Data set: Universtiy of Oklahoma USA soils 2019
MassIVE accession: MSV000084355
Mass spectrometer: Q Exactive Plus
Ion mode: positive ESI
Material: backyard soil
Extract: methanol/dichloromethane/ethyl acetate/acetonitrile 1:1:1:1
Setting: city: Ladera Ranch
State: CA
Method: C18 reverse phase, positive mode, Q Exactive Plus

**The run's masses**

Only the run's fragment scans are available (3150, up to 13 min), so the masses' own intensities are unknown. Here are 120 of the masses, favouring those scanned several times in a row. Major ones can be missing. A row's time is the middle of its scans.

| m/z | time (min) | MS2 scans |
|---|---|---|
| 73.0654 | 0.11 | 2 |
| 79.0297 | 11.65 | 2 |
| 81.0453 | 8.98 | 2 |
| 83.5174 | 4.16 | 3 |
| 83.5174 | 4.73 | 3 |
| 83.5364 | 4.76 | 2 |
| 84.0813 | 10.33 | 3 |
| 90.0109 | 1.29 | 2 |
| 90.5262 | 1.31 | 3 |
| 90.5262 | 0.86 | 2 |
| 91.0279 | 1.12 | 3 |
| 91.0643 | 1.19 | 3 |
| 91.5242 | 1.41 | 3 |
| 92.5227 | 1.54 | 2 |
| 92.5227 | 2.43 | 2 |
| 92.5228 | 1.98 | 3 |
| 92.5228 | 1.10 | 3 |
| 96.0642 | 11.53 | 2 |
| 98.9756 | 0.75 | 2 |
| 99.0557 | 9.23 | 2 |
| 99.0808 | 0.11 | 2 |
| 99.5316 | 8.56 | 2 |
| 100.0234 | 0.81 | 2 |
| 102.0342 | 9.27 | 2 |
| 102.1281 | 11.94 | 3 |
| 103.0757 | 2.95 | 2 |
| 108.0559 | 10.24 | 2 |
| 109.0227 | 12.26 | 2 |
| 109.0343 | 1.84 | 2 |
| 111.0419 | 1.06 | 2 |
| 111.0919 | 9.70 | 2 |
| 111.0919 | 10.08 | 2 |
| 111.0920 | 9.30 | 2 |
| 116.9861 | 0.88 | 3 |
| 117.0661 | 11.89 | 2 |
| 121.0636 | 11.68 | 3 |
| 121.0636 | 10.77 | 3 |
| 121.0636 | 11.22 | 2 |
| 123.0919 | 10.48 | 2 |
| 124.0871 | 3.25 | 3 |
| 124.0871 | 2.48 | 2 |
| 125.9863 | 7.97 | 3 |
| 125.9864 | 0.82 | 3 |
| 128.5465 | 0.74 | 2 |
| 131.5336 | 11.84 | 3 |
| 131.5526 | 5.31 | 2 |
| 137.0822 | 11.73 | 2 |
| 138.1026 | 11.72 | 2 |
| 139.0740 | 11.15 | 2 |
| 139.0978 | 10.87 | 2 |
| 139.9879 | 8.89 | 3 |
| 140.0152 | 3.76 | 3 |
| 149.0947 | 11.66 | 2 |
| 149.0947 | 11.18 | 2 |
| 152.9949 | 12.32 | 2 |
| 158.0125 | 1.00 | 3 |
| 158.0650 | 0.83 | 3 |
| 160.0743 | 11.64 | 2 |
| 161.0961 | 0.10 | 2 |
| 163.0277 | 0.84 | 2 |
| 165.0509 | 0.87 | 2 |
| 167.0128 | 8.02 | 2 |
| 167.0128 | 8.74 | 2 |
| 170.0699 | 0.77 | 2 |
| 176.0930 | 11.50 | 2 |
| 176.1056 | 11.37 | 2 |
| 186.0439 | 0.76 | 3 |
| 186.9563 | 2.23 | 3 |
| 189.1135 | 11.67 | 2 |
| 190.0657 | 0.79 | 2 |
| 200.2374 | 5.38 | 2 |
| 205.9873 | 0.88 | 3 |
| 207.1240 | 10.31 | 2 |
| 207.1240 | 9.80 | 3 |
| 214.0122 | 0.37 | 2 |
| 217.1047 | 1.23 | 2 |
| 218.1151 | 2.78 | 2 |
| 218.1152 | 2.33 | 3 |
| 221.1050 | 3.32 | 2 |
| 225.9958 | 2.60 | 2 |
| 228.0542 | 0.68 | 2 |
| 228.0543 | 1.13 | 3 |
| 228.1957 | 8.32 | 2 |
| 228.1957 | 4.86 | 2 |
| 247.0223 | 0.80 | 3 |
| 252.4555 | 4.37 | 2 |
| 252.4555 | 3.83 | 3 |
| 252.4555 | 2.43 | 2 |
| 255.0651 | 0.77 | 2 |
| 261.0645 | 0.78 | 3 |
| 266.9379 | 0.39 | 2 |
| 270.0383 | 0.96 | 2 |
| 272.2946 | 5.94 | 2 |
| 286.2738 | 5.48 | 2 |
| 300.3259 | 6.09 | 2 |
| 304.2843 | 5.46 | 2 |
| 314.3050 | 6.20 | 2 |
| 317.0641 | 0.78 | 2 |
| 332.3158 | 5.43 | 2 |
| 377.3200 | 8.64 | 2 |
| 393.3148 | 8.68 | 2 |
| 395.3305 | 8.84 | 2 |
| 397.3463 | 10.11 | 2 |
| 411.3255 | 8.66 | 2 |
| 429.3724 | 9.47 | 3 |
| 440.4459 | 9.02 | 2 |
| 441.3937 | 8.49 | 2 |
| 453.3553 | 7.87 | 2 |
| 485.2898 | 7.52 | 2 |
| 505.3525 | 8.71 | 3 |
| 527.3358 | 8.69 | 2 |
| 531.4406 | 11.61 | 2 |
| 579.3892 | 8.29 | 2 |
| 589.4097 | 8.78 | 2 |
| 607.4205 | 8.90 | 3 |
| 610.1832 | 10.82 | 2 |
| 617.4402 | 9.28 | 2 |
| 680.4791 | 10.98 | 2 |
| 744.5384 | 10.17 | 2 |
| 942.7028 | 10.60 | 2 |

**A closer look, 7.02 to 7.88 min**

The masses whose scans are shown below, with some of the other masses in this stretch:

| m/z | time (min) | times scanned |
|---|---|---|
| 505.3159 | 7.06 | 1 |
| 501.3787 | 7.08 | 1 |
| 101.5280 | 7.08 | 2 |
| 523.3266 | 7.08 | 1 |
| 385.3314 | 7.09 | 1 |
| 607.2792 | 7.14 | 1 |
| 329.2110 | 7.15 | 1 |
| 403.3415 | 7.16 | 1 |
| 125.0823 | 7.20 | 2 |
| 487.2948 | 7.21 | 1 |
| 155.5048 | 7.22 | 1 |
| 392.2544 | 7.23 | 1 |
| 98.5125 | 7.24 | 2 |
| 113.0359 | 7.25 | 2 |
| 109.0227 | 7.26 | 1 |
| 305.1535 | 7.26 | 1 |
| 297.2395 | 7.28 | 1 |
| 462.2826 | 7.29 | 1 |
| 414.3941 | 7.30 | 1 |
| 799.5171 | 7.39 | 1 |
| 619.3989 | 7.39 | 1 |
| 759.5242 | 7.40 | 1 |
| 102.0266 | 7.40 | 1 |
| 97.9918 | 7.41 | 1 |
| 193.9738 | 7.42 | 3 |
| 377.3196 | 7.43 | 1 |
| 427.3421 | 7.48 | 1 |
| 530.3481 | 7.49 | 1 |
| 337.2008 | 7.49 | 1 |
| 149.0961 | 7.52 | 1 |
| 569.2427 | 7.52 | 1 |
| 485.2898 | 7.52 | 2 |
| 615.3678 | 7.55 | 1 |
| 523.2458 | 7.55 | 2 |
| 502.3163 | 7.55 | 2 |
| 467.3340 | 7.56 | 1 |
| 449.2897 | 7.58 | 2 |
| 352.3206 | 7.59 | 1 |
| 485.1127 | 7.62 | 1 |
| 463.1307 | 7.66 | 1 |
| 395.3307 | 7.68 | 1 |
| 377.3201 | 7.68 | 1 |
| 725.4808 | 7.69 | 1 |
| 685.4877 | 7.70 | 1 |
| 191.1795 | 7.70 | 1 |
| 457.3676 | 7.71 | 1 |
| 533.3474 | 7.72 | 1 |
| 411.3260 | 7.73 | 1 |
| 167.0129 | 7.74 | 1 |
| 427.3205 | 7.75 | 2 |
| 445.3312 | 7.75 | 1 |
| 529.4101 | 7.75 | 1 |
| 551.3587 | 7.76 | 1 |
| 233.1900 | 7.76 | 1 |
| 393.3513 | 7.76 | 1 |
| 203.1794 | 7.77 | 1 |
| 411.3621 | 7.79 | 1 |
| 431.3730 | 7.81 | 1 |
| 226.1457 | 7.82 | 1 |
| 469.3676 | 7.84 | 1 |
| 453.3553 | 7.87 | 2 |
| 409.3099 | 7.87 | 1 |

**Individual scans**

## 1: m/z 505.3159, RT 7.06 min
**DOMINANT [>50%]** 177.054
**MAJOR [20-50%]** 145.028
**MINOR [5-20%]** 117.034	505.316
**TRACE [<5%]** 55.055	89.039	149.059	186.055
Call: Ion formula probably C29H45O7+.
Structure candidates, most likely first: COc1cc(C=CC(=O)OCCCCCCCCCCCCCCC2C(=O)OC(C)C2O)ccc1O as [M+H]+ (in silico) (6%); COc1cc(C=CC(=O)OCCCCCCCCCCCCCCCC(=O)OC(CO)CO)ccc1O as [M+H-H2O]+ (6%); other (88%)

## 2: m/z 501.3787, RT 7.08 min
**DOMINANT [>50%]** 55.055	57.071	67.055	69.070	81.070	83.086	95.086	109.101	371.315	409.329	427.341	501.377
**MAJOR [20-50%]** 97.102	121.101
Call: Level 4: C28H52O7 | [M+H]+.

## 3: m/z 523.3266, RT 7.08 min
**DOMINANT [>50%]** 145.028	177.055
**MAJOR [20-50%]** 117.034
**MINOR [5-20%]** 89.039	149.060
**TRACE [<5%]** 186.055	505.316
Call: C29H47O8+; most likely C29H46O8 as [M+H]+. No structure assigned.
Structure candidates for C29H46O8 [M+H]+, most likely first: COc1cc(C=CC(=O)OCCCCCCCCCCCCCCCC(=O)OC(CO)CO)ccc1O (16%); COc1cc(C=CC(=O)OCCCCCCCCCCCCCCCC(=O)OCC(O)CO)ccc1O (in silico) (15%); other (69%)

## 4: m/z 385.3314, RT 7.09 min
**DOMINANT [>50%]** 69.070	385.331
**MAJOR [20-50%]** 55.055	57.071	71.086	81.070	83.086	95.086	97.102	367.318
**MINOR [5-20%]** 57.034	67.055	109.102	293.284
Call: C23H45O4+; most likely C23H44O4 as [M+H]+. No structure assigned.
Structure candidates for C23H44O4 [M+H]+, most likely first: Tricosanedioic acid, O=C(O)CCCCCCCCCCCCCCCCCCCCCC(=O)O (7%); other (93%)

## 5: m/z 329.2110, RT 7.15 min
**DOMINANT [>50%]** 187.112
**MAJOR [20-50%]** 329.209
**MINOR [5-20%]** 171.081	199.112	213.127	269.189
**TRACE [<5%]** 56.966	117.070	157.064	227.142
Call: The ion is C21H29O3+. Likely class: Prenol lipids.

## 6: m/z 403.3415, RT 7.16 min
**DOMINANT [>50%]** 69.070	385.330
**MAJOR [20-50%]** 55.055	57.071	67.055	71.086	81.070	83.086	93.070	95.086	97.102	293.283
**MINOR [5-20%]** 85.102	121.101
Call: Losses from the precursor: H2O to 385.330. Tentatively the lipid MG 20:0;O (C23H46O5, [M+H]+).

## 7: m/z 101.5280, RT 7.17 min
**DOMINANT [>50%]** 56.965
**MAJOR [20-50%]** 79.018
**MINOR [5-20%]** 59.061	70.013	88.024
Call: No confident match or formula.

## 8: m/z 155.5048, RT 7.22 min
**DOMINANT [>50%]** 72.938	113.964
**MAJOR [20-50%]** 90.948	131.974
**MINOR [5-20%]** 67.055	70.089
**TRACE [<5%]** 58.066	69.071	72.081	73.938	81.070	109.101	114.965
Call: Likely inorganic or metal-containing ion.

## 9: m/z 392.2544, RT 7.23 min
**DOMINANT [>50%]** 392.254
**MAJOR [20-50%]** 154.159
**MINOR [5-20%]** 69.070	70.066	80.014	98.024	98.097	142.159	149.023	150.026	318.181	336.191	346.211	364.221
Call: Losses from the precursor: C4H8 to 336.191. By mass alone: 154.159 C10H20N+, 142.159 C9H20N+, 98.097 C6H12N+, 70.066 C4H8N+, 69.070 C5H9+. Often a marker: 70.066 (proline immonium); isomers are possible. Formula candidates: C21H34N3O4+, score 0.54. The first would be C21H33N3O4 as [M+H]+.

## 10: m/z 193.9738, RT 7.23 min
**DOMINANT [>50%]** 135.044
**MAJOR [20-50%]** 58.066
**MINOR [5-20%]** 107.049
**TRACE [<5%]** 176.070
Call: No confident match or formula.

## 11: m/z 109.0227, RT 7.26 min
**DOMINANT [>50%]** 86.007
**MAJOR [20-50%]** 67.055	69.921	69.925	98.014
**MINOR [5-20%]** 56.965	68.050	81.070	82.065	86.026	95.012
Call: Unassigned.

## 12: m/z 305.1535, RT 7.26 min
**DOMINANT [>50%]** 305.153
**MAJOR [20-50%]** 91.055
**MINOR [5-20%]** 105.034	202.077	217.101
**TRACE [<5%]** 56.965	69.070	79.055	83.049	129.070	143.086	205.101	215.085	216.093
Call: Ion formula probably C21H21O2+.

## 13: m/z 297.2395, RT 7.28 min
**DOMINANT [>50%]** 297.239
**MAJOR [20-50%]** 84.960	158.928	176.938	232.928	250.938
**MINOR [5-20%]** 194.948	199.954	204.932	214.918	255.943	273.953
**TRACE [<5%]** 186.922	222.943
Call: Likely inorganic or metal-containing ion.

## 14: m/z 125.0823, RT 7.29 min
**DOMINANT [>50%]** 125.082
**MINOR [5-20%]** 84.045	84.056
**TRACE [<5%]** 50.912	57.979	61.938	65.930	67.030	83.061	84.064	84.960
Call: By mass alone: 84.045 C4H6NO+, 83.061 C4H7N2+, 67.030 C3H3N2+. Often a marker: 84.045 (glutamate or glutamine fragment); isomers are possible.

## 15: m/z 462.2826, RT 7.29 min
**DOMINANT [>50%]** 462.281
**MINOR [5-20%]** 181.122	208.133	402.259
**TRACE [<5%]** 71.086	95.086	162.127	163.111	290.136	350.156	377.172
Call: Ion formula probably C24H41NNaO6+.

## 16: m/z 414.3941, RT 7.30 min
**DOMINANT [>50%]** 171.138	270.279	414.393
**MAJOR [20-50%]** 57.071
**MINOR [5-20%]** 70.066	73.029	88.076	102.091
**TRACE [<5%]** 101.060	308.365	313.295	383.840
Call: Ion formula probably C25H52NO3+.

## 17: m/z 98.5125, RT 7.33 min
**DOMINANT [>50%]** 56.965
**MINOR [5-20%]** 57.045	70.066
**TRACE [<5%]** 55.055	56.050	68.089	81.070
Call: No confident match or formula.

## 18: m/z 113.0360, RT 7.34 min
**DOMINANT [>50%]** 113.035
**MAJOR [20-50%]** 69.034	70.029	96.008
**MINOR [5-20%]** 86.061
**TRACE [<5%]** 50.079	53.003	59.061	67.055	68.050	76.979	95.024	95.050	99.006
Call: Losses from the precursor: HNCO to 70.029. Tentatively Uracil, O=c1cc[nH]c(=O)[nH]1 (C4H4N2O2, [M+H]+).
Structure candidates for C4H4N2O2 [M+H]+, most likely first: Uracil, O=c1cc[nH]c(=O)[nH]1 (52%); other (48%)

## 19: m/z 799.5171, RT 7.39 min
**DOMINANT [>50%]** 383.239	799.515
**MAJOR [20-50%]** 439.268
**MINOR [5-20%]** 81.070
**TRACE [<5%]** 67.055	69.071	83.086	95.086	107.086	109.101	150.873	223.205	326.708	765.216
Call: By mass alone: 107.086 C8H11+, 95.086 C7H11+, 81.070 C6H9+, 69.071 C5H9+, 67.055 C5H7+.

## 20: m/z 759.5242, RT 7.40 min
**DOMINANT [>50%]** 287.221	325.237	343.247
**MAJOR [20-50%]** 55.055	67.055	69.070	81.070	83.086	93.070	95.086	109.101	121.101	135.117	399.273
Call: By mass alone: 95.086 C7H11+, 83.086 C6H11+, 81.070 C6H9+, 69.070 C5H9+, 67.055 C5H7+. Formula candidates: C41H75O12+, score 0.53. The first would be C41H74O12 as [M+H]+.

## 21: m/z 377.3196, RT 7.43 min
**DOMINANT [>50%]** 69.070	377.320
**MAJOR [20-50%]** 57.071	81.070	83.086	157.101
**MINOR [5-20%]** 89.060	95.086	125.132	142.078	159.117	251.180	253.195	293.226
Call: The ion is C28H41+.

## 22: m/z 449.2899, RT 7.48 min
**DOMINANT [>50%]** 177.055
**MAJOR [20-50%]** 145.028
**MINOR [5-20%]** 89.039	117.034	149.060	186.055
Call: C26H41O6+; most likely C26H40O6 as [M+H]+. No structure assigned. Likely class: Cinnamic acids and derivatives.
Structure candidates for C26H40O6 [M+H]+, most likely first: 16-feruloyloxypalmitic acid, COc1cc(C=CC(=O)OCCCCCCCCCCCCCCCC(=O)O)ccc1O (48%); COC(=O)CCCCCCCCCCCCCCOC(=O)C=Cc1ccc(O)c(OC)c1 (in silico) (3%); other (49%)

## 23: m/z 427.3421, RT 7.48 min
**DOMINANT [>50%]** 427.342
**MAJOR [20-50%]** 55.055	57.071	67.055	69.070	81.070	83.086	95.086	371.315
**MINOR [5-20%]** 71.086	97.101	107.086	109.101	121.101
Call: Ion formula probably C25H47O5+.

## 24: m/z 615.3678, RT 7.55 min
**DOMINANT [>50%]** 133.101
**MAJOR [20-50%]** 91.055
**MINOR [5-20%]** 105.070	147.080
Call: By mass alone: 133.101 C10H13+, 105.070 C8H9+, 91.055 C7H7+. Often a marker: 91.055 (benzyl or tropylium); isomers are possible. Formula candidates: C39H51O6+, score 0.73. The first would be C39H50O6 as [M+H]+.

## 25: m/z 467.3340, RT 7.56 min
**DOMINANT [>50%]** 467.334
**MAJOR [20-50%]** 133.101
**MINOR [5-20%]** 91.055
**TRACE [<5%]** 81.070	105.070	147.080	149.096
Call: By mass alone: 133.101 C10H13+, 105.070 C8H9+, 91.055 C7H7+. Often a marker: 91.055 (benzyl or tropylium); isomers are possible. Formula candidates: C25H48NaO6+, score 0.26.

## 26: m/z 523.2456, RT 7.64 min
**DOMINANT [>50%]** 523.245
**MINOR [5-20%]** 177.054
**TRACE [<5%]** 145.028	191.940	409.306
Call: Likely CCCc1ccc(C2OC(C(O)CO)C3OC(c4ccc(CCC)cc4)OC(CCC)C3O2)cc1 (C29H40O6, [M+K]+). This ion alone may not settle the call.

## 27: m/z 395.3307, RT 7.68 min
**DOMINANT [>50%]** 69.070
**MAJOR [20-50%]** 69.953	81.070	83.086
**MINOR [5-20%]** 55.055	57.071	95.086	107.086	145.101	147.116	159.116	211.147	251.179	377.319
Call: C28H43O+; most likely C28H42O as [M+H]+. No structure assigned.
Structure candidates, most likely first: CC(C)C(C)C=CC(C)C1CC=C2C3=C(CCC21C)C1(C)CCC(O)CC1=CC3 as [M+H]+ (34%); Cerevisterol, CC(C)C(C)C=CC(C)C1CCC2C3=CC(O)C4(O)CC(O)CCC4(C)C3CCC21C as [M+H-2H2O]+ (14%); other (52%)

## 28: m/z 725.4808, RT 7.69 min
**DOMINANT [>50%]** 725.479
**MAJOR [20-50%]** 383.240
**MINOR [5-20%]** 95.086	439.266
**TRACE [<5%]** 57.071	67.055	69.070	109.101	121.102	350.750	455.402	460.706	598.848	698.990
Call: By mass alone: 121.102 C9H13+, 109.101 C8H13+, 95.086 C7H11+, 69.070 C5H9+, 67.055 C5H7+.

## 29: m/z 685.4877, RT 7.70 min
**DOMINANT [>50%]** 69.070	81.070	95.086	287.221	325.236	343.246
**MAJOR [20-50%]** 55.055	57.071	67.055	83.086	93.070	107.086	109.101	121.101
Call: Possibly a dimer of the ion at 343.246. By mass alone: 95.086 C7H11+, 83.086 C6H11+, 81.070 C6H9+, 69.070 C5H9+, 67.055 C5H7+.

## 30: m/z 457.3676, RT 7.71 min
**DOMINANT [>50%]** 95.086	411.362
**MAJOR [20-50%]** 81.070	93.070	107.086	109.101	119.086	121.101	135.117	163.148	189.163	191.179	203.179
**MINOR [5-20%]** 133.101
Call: C30H49O3+; most likely C30H48O3 as [M+H]+. No structure assigned. Likely class: Prenol lipids.

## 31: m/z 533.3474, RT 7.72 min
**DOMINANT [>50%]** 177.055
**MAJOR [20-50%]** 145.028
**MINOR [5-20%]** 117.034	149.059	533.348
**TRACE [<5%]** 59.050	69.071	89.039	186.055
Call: Tentatively CCCCCCCCC=CCCCCCCCC(=O)OC(CO)COC(=O)C=Cc1ccc(O)c(OC)c1 or a related isomer (C31H48O7, [M+H]+).
Structure candidates for C31H48O7 [M+H]+, most likely first: CCCCCCCCC=CCCCCCCCC(=O)OC(CO)COC(=O)C=Cc1ccc(O)c(OC)c1 (13%); CCCCCCCCC=CCCCCCCCC(=O)OCC(O)COC(=O)C=Cc1ccc(O)c(OC)c1 (12%); other (75%)

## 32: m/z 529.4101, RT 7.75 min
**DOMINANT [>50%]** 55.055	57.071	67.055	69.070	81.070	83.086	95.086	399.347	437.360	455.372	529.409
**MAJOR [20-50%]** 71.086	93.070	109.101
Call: Ion formula probably C30H57O7+.

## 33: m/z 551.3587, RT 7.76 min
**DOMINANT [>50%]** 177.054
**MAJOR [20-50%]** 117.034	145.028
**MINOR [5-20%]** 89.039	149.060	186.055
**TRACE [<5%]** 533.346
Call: C31H51O8+; most likely C31H50O8 as [M+H]+. No structure assigned.

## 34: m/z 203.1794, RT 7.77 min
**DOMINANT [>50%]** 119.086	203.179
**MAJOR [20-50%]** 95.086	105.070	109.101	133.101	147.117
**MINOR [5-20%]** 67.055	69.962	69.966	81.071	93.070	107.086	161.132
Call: The ion is C15H23+.

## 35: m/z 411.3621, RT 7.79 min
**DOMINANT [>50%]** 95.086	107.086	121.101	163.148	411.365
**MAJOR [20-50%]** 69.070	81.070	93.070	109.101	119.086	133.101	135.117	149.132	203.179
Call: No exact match. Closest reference: Katonic acid methyl ester, COC(=O)C1(C)CCC2(C)CCC3(C)C(=CCC4C5(C)CCC(O)C(C)(C)C5CCC43C)C2C1 ([M+H-H2O]+ 453.3727), shifted by -42.0106 (-C2H2O). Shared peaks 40, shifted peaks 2. Ion formula C29H47O+.

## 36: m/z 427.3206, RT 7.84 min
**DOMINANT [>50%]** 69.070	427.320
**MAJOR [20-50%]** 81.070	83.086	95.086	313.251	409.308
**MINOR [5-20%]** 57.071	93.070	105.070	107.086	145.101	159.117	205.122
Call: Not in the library, but it fragments like Ergosterol peroxide (CC(C)C(C)C=CC(C)C1CCC2C1(C)CCC1C23C=CC2(CC(O)CCC12C)OO3) offset by -2.0157 = -H2. 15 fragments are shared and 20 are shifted. That gives C28H42O3 ([M+H]+). The scaffold is a hypothesis.

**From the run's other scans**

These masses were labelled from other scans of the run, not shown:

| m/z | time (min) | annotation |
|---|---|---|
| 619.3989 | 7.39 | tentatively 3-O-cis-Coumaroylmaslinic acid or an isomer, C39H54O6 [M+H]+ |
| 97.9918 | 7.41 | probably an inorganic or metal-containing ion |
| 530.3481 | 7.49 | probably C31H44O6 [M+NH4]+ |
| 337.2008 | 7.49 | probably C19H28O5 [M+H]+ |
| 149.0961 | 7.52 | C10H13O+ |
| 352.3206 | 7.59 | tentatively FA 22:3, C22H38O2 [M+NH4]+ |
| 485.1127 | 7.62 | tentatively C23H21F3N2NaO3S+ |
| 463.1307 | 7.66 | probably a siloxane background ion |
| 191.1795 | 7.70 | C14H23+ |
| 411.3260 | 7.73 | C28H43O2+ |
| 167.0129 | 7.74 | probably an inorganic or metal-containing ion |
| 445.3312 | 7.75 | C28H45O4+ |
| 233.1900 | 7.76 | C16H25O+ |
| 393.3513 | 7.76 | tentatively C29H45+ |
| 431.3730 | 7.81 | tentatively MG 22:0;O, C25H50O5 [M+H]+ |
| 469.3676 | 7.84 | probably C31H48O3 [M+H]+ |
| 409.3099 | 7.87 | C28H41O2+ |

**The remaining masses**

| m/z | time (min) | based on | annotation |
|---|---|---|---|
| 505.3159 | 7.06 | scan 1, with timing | probably [M+H-H2O]+ of the molecule that gives 523.3266 (C29H46O8) |
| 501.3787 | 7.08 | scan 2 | probably C28H52O7 [M+H]+ |
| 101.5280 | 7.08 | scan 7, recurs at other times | unlabelled (perhaps background, or a peak's tail) |
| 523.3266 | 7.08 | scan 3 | probably C29H46O8 [M+H]+ |
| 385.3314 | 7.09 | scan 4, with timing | probably [M+H-H2O]+ of the molecule that gives 403.3415 (tentatively MG 20:0;O) |
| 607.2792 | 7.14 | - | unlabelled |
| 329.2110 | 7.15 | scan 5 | C21H29O3+ |
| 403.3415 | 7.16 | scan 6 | tentatively MG 20:0;O, C23H46O5 [M+H]+ |
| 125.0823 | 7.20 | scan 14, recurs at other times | unlabelled (perhaps background, or a peak's tail) |
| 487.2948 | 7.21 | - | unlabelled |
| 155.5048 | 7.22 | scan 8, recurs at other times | probably an inorganic or metal-containing ion (perhaps background, or a peak's tail) |
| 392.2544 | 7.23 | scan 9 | unlabelled |
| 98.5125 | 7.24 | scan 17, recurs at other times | unlabelled (perhaps background, or a peak's tail) |
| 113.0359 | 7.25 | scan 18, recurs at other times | tentatively Uracil, C4H4N2O2 [M+H]+ (perhaps background, or a peak's tail) |
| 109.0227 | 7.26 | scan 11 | unlabelled |
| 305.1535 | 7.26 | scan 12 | tentatively C21H21O2+ |
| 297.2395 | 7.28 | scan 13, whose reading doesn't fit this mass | unlabelled |
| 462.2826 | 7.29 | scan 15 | tentatively C24H41NNaO6+ |
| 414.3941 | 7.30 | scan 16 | tentatively C25H52NO3+ |
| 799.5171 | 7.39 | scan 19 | unlabelled |
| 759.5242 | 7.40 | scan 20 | unlabelled |
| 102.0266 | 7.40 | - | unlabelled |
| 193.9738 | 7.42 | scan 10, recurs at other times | unlabelled (perhaps background, or a peak's tail) |
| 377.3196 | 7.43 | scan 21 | C28H41+ |
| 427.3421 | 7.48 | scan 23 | tentatively C25H47O5+ |
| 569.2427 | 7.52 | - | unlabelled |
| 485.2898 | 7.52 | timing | probably [M+H]+ of the molecule that gives 523.2458 (C29H40O6) |
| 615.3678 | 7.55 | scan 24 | unlabelled |
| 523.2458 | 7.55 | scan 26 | likely CCCc1ccc(C2OC(C(O)CO)C3OC(c4ccc(CCC)cc4)OC(CCC)C3O2)cc1, C29H40O6 [M+K]+ |
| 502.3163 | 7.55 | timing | probably [M+NH4]+ of the molecule that gives 523.2458 (C29H40O6) |
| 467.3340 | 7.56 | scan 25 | unlabelled |
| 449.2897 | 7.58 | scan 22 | probably C26H40O6 [M+H]+ |
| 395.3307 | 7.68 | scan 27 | probably C28H42O [M+H]+ |
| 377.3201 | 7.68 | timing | probably [M+H-H2O]+ of the molecule that gives 395.3307 (C28H42O) |
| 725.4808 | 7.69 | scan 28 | unlabelled |
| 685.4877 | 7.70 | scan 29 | unlabelled |
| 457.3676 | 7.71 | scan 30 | probably C30H48O3 [M+H]+ |
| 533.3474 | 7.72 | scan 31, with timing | tentatively CCCCCCCCC=CCCCCCCCC(=O)OC(CO)COC(=O)C=Cc1ccc(O)c(OC)c1 or an isomer, C31H48O7 [M+H]+, though it may just be [M+H-H2O]+ of the molecule that gives 551.3587 (C31H50O8) |
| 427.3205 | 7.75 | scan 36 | probably C28H42O3 [M+H]+ |
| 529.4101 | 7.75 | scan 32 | tentatively C30H57O7+ |
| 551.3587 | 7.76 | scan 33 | probably C31H50O8 [M+H]+ |
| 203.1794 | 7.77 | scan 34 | C15H23+ |
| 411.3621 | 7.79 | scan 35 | C29H47O+ |
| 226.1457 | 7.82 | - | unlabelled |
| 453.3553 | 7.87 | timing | probably [M+Na]+ of the molecule that gives 431.3730 (tentatively MG 22:0;O) |

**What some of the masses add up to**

- At 7.08 min, 2 masses probably come from one molecule, C29H46O8: 523.3266 [M+H]+ and 505.3159 [M+H-H2O]+.
- At 7.16 min, 2 masses probably come from one molecule, tentatively MG 20:0;O (C23H46O5): 403.3415 [M+H]+ and 385.3314 [M+H-H2O]+.
- At 7.55 min, 3 masses probably come from one molecule, likely CCCc1ccc(C2OC(C(O)CO)C3OC(c4ccc(CCC)cc4)OC(CCC)C3O2)cc1 (C29H40O6): 523.2458 [M+K]+, 485.2898 [M+H]+ and 502.3163 [M+NH4]+.
- At 7.68 min, 2 masses probably come from one molecule, C28H42O: 395.3307 [M+H]+ and 377.3201 [M+H-H2O]+.
- At 7.81 min, 2 masses probably come from one molecule, tentatively MG 22:0;O (C25H50O5): 431.3730 [M+H]+ and 453.3553 [M+Na]+.